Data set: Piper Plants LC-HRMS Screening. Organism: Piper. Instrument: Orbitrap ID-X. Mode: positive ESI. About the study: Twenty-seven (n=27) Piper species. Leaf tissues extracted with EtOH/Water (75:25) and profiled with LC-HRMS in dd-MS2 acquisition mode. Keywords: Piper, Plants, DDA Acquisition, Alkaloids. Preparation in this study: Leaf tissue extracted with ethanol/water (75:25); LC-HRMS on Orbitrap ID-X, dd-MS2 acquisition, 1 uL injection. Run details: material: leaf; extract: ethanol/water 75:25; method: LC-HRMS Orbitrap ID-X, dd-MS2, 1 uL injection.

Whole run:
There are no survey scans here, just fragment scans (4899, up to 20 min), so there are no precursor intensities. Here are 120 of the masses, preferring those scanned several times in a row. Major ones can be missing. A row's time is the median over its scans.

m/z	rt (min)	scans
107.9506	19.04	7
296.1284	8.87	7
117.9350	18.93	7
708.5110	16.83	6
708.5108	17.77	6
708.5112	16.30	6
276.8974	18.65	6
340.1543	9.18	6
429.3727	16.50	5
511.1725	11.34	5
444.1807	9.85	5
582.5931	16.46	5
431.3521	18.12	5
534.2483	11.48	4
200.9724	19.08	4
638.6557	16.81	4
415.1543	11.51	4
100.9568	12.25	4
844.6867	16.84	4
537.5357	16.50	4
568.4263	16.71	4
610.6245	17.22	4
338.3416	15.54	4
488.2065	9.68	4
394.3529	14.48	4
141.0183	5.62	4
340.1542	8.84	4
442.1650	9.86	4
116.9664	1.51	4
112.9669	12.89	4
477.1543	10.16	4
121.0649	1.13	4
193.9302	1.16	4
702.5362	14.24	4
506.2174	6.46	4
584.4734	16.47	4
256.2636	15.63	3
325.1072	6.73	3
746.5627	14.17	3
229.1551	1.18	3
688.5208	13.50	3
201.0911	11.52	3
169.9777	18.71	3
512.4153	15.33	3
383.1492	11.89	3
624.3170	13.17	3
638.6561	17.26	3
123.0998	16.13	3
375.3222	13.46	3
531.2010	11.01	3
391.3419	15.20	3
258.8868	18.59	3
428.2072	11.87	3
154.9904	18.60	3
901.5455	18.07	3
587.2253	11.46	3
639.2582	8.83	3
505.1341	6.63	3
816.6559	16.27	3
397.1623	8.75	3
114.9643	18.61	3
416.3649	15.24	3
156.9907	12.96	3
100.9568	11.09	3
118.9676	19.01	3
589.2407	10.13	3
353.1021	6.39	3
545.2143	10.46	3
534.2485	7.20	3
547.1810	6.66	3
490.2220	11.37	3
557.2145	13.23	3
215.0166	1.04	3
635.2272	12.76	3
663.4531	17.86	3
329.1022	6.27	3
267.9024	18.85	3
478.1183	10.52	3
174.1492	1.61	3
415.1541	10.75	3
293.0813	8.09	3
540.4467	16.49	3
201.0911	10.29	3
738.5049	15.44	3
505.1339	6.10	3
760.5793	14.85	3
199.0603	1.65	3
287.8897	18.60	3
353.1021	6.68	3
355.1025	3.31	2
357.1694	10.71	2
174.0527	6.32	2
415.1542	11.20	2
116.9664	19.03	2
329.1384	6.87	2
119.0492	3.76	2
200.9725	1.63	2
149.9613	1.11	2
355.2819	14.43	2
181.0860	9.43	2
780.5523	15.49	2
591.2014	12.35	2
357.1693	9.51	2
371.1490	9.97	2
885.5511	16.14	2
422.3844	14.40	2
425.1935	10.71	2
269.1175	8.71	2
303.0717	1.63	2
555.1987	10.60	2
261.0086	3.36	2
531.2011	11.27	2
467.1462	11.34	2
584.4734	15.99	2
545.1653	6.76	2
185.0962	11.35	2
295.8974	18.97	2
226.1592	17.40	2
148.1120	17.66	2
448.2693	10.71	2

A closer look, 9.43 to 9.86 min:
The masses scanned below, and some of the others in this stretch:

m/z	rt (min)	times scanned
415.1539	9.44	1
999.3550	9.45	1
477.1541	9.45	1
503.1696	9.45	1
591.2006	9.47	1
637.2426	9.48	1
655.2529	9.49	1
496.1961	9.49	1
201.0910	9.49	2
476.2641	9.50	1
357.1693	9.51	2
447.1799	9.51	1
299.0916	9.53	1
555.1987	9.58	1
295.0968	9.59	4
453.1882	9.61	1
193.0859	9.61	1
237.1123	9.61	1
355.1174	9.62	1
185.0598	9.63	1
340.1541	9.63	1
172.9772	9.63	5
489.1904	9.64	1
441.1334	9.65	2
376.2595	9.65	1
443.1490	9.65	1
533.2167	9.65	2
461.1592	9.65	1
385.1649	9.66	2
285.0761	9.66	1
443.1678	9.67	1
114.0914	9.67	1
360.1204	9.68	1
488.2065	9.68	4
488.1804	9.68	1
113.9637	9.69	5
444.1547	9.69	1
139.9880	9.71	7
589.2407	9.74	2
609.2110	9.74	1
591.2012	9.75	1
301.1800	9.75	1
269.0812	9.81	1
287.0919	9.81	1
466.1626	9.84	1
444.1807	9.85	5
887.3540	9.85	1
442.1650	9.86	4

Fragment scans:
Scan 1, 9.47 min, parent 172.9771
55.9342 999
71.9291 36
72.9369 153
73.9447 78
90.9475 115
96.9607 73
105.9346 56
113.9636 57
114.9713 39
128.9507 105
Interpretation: Likely inorganic or metal-containing ion.

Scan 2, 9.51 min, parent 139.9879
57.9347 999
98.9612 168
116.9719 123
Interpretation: Likely inorganic or metal-containing ion.

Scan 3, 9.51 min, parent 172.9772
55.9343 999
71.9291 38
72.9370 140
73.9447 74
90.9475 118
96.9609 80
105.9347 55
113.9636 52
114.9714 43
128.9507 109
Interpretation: Likely inorganic or metal-containing ion.

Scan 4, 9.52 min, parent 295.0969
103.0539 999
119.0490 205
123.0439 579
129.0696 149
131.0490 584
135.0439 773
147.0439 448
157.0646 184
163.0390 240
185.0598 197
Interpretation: Ion formula C18H15O4+; adduct and structure open.
Peak assignments:
- 103.0539: C8H7+ (loss of C10H8O4)
- 119.0490: C8H7O+ (loss of C10H8O3)
- 123.0439: C7H7O2+ (loss of C11H8O2)
- 129.0696: C10H9+ (loss of C8H6O4)
- 131.0490: C9H7O+ (loss of C9H8O3)
- 135.0439: C8H7O2+ (loss of C10H8O2)
- 147.0439: C9H7O2+ (loss of C9H8O2)
- 157.0646: C11H9O+ (loss of C7H6O3)
- 163.0390: C9H7O3+ (loss of C9H8O)
- 185.0598: C12H9O2+ (loss of C6H6O2)

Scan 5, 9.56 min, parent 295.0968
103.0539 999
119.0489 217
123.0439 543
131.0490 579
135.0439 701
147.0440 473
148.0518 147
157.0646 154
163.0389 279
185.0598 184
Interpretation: Ion C18H15O4+, likely [M+H]+ of C18H14O4; structure open.
Peak assignments:
- 103.0539: C8H7+ (loss of C10H8O4)
- 119.0489: C8H7O+ (loss of C10H8O3)
- 123.0439: C7H7O2+ (loss of C11H8O2)
- 131.0490: C9H7O+ (loss of C9H8O3)
- 135.0439: C8H7O2+ (loss of C10H8O2)
- 147.0440: C9H7O2+ (loss of C9H8O2)
- 148.0518: C9H8O2+•
- 157.0646: C11H9O+ (loss of C7H6O3)
- 163.0389: C9H7O3+ (loss of C9H8O)
- 185.0598: C12H9O2+ (loss of C6H6O2)

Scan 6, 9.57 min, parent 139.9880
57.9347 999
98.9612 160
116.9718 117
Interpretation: Likely inorganic or metal-containing ion.

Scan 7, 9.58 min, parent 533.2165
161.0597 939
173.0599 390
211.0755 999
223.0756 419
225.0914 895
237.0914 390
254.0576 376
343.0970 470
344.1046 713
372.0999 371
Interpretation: Candidate ion formulas, none certain: C31H33O8+ 0.67. If C31H33O8+: assigned product ions: 343.0970 C22H15O4+, 237.0914 C16H13O2+, 225.0914 C15H13O2+, 223.0756 C15H11O2+, 211.0755 C14H11O2+, 173.0599 C11H9O2+, 161.0597 C10H9O2+.

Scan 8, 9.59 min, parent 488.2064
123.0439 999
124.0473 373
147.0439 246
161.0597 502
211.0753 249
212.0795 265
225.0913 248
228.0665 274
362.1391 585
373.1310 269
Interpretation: Ion formula probably C29H30NO6+. A better scan would help confirm this.
Peak assignments:
- 123.0439: C7H7O2+
- 147.0439: C9H7O2+
- 161.0597: C10H9O2+
- 211.0753: C14H11O2+
- 225.0913: C15H13O2+
- 362.1391: C22H20NO4+ (loss of C7H10O2)
- 373.1310: C23H19NO4+•

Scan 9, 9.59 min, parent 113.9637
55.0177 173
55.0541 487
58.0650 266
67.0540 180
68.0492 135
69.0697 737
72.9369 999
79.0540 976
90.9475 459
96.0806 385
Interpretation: Unknown.

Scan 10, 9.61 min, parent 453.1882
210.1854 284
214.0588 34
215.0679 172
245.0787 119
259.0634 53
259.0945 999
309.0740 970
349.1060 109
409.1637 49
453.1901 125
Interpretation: [M+Na]+ of C24H30O7; a weak lead is C=CCc1cc(OC)c(OC(C)C(OC(C)=O)c2ccc(OC)c(OC)c2)c(OC)c1 or something close to it. A better scan would help confirm this.
Chance of each structure for C24H30O7 [M+Na]+:
- C=CCc1cc(OC)c(OC(C)C(OC(C)=O)c2ccc(OC)c(OC)c2)c(OC)c1, p=7%
- C=CCc1ccc(OC)c(OC(C)C(OC(C)=O)c2ccc(OC)c(OC)c2)c1OC, p=4%
- C=CCc1cc(OC)c(OC)cc1OC(C)C(OC(C)=O)c1ccc(OC)c(OC)c1, p=3%
- other, p=86%
Peak assignments:
- 215.0679: C11H12NaO3+
- 245.0787: C12H14NaO4+
- 259.0945: C13H16NaO4+ (loss of C11H14O3)
- 309.0740: C16H14NaO5+ (loss of C8H16O2)
- 453.1901: C24H30NaO7+ precursor

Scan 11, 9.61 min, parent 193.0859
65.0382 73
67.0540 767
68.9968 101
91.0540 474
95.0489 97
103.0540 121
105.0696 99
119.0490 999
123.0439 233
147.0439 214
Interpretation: Ion formula C11H13O3+; adduct and structure open.
Peak assignments:
- 65.0382: C5H5+ (loss of C6H8O3)
- 67.0540: C5H7+ (loss of C6H6O3)
- 68.9968: C3HO2+ (loss of C8H12O)
- 91.0540: C7H7+ (loss of C4H6O3)
- 95.0489: C6H7O+ (loss of C5H6O2)
- 103.0540: C8H7+ (loss of C3H6O3)
- 105.0696: C8H9+ (loss of C3H4O3)
- 119.0490: C8H7O+ (loss of C3H6O2)
- 123.0439: C7H7O2+ (loss of C4H6O)
- 147.0439: C9H7O2+ (loss of C2H6O)

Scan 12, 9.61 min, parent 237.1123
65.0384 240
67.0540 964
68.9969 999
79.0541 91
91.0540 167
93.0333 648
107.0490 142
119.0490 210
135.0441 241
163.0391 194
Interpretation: Ion C13H17O4+, likely [M+H]+ of C13H16O4; structure open.
Peak assignments:
- 65.0384: C5H5+ (loss of C8H12O4)
- 67.0540: C5H7+ (loss of C8H10O4)
- 68.9969: C3HO2+ (loss of C10H16O2)
- 79.0541: C6H7+ (loss of C7H10O4)
- 91.0540: C7H7+ (loss of C6H10O4)
- 93.0333: C6H5O+ (loss of C7H12O3)
- 107.0490: C7H7O+ (loss of C6H10O3)
- 119.0490: C8H7O+ (loss of C5H10O3)
- 135.0441: C8H7O2+ (loss of C5H10O2)
- 163.0391: C9H7O3+ (loss of C4H10O)

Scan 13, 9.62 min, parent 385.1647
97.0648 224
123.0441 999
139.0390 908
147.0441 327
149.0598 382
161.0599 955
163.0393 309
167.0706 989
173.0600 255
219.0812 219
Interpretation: Ion formula probably C22H25O6+. A better scan would help confirm this.
Peak assignments:
- 97.0648: C6H9O+
- 123.0441: C7H7O2+
- 139.0390: C7H7O3+
- 147.0441: C9H7O2+
- 149.0598: C9H9O2+
- 161.0599: C10H9O2+
- 163.0393: C9H7O3+
- 167.0706: C9H11O3+
- 173.0600: C11H9O2+

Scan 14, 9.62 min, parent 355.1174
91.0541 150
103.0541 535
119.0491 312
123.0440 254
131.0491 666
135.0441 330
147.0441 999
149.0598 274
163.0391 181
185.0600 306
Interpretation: Ion C20H19O6+, likely [M+H]+ of C20H18O6; structure open.
Peak assignments:
- 91.0541: C7H7+
- 103.0541: C8H7+
- 119.0491: C8H7O+
- 123.0440: C7H7O2+
- 131.0491: C9H7O+
- 135.0441: C8H7O2+
- 147.0441: C9H7O2+
- 149.0598: C9H9O2+
- 163.0391: C9H7O3+ (loss of C11H12O3)
- 185.0600: C12H9O2+ (loss of C8H10O4)

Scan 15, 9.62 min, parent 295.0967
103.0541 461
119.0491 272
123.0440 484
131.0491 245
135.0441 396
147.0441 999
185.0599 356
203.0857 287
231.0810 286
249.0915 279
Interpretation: Ion formula C18H15O4+; adduct and structure open.
Peak assignments:
- 103.0541: C8H7+ (loss of C10H8O4)
- 119.0491: C8H7O+ (loss of C10H8O3)
- 123.0440: C7H7O2+ (loss of C11H8O2)
- 131.0491: C9H7O+ (loss of C9H8O3)
- 135.0441: C8H7O2+ (loss of C10H8O2)
- 147.0441: C9H7O2+ (loss of C9H8O2)
- 185.0599: C12H9O2+ (loss of C6H6O2)
- 203.0857: C16H11+ (loss of C2H4O4)
- 231.0810: C17H11O+ (loss of CH2O2 + H2O)
- 249.0915: C17H13O2+ (loss of CH2O2)

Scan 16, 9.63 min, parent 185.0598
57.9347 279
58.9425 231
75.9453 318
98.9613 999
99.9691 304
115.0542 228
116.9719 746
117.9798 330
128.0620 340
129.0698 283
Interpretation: Ion formula probably C12H9O2+. Much of the strong signal is not assigned to this ion.

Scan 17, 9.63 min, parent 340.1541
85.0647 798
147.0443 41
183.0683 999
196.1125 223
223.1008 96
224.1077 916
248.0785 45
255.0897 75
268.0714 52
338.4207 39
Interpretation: Ion formula probably C20H22NO4+.
Peak assignments:
- 85.0647: C5H9O+
- 147.0443: C9H7O2+ (loss of C11H15NO2)
- 183.0683: C12H9NO+•
- 196.1125: C14H14N+ (loss of C6H8O4)
- 224.1077: C15H14NO+ (loss of C5H8O3)

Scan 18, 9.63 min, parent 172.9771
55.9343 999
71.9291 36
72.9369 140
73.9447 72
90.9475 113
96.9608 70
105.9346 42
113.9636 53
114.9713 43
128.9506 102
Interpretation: Likely inorganic or metal-containing ion.

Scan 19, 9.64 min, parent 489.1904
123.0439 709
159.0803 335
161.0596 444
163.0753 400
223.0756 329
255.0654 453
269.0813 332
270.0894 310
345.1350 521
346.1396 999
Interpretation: Small ions: 123.0439 C7H7O2+.

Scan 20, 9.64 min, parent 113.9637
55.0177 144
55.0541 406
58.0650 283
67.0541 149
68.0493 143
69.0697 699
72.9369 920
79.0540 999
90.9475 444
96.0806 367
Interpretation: No annotation.

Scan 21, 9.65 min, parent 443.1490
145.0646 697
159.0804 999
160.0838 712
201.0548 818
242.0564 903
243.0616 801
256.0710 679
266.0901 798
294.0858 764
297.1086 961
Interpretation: Ion formula probably C27H23O6+. A better scan would help confirm this.

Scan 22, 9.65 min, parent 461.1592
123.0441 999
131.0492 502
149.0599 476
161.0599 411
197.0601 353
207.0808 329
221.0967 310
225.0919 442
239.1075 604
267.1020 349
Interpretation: Ion formula probably C27H25O7+.
Peak assignments:
- 123.0441: C7H7O2+
- 131.0492: C9H7O+
- 149.0599: C9H9O2+
- 161.0599: C10H9O2+
- 197.0601: C13H9O2+
- 207.0808: C15H11O+
- 221.0967: C16H13O+
- 267.1020: C17H15O3+ (loss of C10H10O4)

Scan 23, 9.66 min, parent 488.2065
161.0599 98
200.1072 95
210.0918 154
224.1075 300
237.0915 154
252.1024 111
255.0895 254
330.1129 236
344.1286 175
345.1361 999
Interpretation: Ion formula probably C29H30NO6+.
Peak assignments:
- 161.0599: C10H9O2+
- 200.1072: C13H14NO+
- 210.0918: C14H12NO+
- 224.1075: C15H14NO+
- 237.0915: C16H13O2+
- 252.1024: C16H14NO2+
- 255.0895: C15H13NO3+•
- 330.1129: C21H16NO3+ (loss of C8H14O3)
- 344.1286: C22H18NO3+ (loss of C7H12O3)
- 345.1361: C22H19NO3+•

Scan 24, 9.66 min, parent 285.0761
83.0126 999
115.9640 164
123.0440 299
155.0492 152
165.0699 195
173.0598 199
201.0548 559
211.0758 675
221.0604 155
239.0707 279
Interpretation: Ion formula C16H13O5+; adduct and structure open.
Peak assignments:
- 83.0126: C4H3O2+
- 123.0440: C7H7O2+ (loss of C9H6O3)
- 155.0492: C11H7O+ (loss of C5H6O4)
- 165.0699: C13H9+ (loss of C3H4O5)
- 173.0598: C11H9O2+ (loss of C5H4O3)
- 201.0548: C12H9O3+ (loss of C4H4O2)
- 211.0758: C14H11O2+ (loss of C2H2O3)
- 221.0604: C15H9O2+ (loss of CH2O2 + H2O)
- 239.0707: C15H11O3+ (loss of CH2O2)

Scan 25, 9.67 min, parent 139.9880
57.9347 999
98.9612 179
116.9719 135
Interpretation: Likely inorganic or metal-containing ion.

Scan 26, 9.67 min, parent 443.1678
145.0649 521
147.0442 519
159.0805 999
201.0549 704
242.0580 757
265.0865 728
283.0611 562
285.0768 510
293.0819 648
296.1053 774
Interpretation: Ion formula probably C22H28NaO8+. A better scan would help confirm this.
Peak assignments:
- 145.0649: C10H9O+
- 147.0442: C9H7O2+
- 159.0805: C11H11O+
- 201.0549: C12H9O3+
- 242.0580: C14H10O4+•

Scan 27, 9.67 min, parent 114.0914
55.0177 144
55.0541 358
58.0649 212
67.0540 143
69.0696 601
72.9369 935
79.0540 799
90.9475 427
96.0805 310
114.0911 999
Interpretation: Ion C6H12NO+, likely [M+H]+ of C6H11NO; structure open.
Chance of each structure:
- Caprolactam, OC1=NCCCCC1 as [M+H]+, p=12%
- Aminocaproic acid, NCCCCCC(=O)O as [M+H-H2O]+, p=4%
- Leucine, CC(C)CC(N)C(=O)O as [M+H-H2O]+, p=4%
- 3-iminohexan-2-one, CCCC(=N)C(C)=O as [M+H]+, p=3%
- other, p=77%
Peak assignments:
- 55.0177: C3H3O+ (loss of C3H9N)
- 55.0541: C4H7+ (loss of C2H5NO)
- 58.0649: C3H8N+ (loss of C3H4O)
- 67.0540: C5H7+ (loss of CH5NO)
- 69.0696: C5H9+ (loss of CH3NO)
- 79.0540: C6H7+ (loss of H2O + NH3)
- 96.0805: C6H10N+ (loss of H2O)
- 114.0911: C6H12NO+ precursor

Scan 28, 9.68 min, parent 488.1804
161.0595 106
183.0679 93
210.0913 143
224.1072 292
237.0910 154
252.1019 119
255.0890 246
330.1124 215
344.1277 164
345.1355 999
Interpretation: Candidate ion formulas, none certain: C18H34NO12S+ 0.11.

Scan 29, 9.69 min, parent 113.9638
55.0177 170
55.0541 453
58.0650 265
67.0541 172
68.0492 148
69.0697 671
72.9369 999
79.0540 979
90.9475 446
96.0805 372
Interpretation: No annotation.

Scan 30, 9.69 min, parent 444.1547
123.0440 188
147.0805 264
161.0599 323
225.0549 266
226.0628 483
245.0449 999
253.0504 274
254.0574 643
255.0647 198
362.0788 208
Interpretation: Small ions: 123.0440 C7H7O2+.

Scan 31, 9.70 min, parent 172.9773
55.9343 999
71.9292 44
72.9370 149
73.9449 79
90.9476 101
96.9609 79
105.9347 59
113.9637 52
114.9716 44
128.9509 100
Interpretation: Likely inorganic or metal-containing ion.

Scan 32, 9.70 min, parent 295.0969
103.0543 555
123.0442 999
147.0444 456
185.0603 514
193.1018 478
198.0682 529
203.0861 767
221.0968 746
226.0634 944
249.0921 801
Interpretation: Ion C18H15O4+, likely [M+H]+ of C18H14O4; structure open.
Peak assignments:
- 103.0543: C8H7+ (loss of C10H8O4)
- 123.0442: C7H7O2+ (loss of C11H8O2)
- 147.0444: C9H7O2+ (loss of C9H8O2)
- 185.0603: C12H9O2+ (loss of C6H6O2)
- 193.1018: C15H13+ (loss of C3H2O4)
- 198.0682: C13H10O2+•
- 203.0861: C16H11+ (loss of C2H4O4)
- 221.0968: C16H13O+ (loss of C2H2O3)

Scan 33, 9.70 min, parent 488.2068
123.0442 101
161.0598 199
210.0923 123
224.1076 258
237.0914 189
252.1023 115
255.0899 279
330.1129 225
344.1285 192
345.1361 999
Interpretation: Ion formula probably C29H30NO6+.
Peak assignments:
- 123.0442: C7H7O2+
- 161.0598: C10H9O2+
- 224.1076: C15H14NO+
- 237.0914: C16H13O2+
- 252.1023: C16H14NO2+
- 330.1129: C21H16NO3+ (loss of C8H14O3)
- 344.1285: C22H18NO3+ (loss of C7H12O3)
- 345.1361: C22H19NO3+•

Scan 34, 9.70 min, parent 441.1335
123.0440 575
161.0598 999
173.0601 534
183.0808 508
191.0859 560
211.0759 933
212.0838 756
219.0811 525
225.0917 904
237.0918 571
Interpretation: Ion formula C27H21O6+; adduct and structure open. Another ion of the same compound would help confirm this.
Peak assignments:
- 123.0440: C7H7O2+
- 161.0598: C10H9O2+
- 173.0601: C11H9O2+
- 183.0808: C13H11O+
- 191.0859: C15H11+
- 211.0759: C14H11O2+
- 212.0838: C14H12O2+•
- 219.0811: C16H11O+
- 225.0917: C15H13O2+

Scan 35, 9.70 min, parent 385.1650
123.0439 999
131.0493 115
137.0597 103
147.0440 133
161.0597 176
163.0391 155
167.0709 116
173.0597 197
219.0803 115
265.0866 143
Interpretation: Small ions: 137.0597 C8H9O2+, 123.0439 C7H7O2+.

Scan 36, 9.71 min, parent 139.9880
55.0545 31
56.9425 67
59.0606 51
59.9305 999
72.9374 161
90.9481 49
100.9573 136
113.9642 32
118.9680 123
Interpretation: Likely inorganic or metal-containing ion.

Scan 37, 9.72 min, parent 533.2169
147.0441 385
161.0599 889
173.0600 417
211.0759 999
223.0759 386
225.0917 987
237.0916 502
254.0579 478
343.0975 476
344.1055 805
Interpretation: Unknown.

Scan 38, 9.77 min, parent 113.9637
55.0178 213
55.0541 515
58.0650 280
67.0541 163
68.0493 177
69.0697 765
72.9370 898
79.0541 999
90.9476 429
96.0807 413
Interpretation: No annotation.

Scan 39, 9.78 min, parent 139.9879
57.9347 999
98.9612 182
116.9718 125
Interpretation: Likely inorganic or metal-containing ion.

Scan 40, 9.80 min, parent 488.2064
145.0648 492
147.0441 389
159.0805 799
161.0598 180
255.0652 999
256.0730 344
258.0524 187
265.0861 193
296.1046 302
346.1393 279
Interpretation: Candidate ion formulas, none certain: C21H34N3O8S+ 0.33.

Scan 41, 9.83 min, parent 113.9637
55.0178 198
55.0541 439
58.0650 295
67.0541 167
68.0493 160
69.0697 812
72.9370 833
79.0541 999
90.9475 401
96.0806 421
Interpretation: No confident match or formula.

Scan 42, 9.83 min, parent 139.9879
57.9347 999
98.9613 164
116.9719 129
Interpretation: Likely inorganic or metal-containing ion.

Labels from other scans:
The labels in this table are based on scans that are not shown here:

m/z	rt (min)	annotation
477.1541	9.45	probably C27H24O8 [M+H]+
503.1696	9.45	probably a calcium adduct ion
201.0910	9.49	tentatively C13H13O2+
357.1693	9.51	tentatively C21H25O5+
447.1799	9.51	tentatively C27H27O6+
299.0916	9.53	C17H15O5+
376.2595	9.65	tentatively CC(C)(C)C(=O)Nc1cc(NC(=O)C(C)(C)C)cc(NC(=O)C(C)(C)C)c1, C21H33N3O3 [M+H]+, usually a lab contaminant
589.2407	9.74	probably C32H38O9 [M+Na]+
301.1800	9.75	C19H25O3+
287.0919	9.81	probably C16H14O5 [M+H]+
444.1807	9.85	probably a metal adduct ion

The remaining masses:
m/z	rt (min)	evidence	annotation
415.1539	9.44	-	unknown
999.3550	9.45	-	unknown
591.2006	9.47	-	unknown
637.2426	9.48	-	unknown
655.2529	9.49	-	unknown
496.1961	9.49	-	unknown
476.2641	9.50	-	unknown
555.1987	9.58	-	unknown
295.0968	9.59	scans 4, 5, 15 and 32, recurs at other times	probably C18H14O4 [M+H]+ (perhaps background, or a peak's tail)
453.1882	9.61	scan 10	tentatively C=CCc1cc(OC)c(OC(C)C(OC(C)=O)c2ccc(OC)c(OC)c2)c(OC)c1 or an isomer, C24H30O7 [M+Na]+
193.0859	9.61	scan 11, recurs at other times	C11H13O3+ (perhaps background, or a peak's tail)
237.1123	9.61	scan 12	probably C13H16O4 [M+H]+
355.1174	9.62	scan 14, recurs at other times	probably C20H18O6 [M+H]+ (perhaps background, or a peak's tail)
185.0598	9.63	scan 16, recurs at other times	tentatively C12H9O2+ (the spectrum may be mixed) (perhaps background, or a peak's tail)
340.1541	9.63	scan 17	tentatively C20H22NO4+
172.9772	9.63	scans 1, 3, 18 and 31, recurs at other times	probably an inorganic or metal-containing ion (perhaps background, or a peak's tail)
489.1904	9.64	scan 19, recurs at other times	unknown (perhaps background, or a peak's tail)
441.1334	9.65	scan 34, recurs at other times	probably C27H21O6+ (perhaps background, or a peak's tail)
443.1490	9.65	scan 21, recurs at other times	tentatively C27H23O6+ (perhaps background, or a peak's tail)
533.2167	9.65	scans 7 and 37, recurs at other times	unknown (perhaps background, or a peak's tail)
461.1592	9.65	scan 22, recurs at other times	tentatively C27H25O7+ (perhaps background, or a peak's tail)
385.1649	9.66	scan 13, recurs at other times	tentatively C22H25O6+ (perhaps background, or a peak's tail)
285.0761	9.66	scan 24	C16H13O5+
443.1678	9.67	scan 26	tentatively C22H28NaO8+
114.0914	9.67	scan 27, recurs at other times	probably C6H11NO [M+H]+ (perhaps background, or a peak's tail)
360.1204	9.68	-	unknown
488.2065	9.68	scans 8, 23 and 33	tentatively C29H30NO6+
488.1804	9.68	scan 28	unknown
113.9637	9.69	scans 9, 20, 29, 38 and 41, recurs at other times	unknown (perhaps background, or a peak's tail)
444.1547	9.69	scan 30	unknown
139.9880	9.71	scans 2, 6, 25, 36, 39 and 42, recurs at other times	probably an inorganic or metal-containing ion (perhaps background, or a peak's tail)
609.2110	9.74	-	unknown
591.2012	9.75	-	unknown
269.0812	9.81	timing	probably [M+H-H2O]+ of the molecule that gives 287.0919 (C16H14O5)
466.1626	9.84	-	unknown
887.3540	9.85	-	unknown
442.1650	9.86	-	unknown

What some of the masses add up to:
- At 9.81 min, 2 masses probably come from one molecule, C16H14O5: 287.0919 [M+H]+ and 269.0812 [M+H-H2O]+.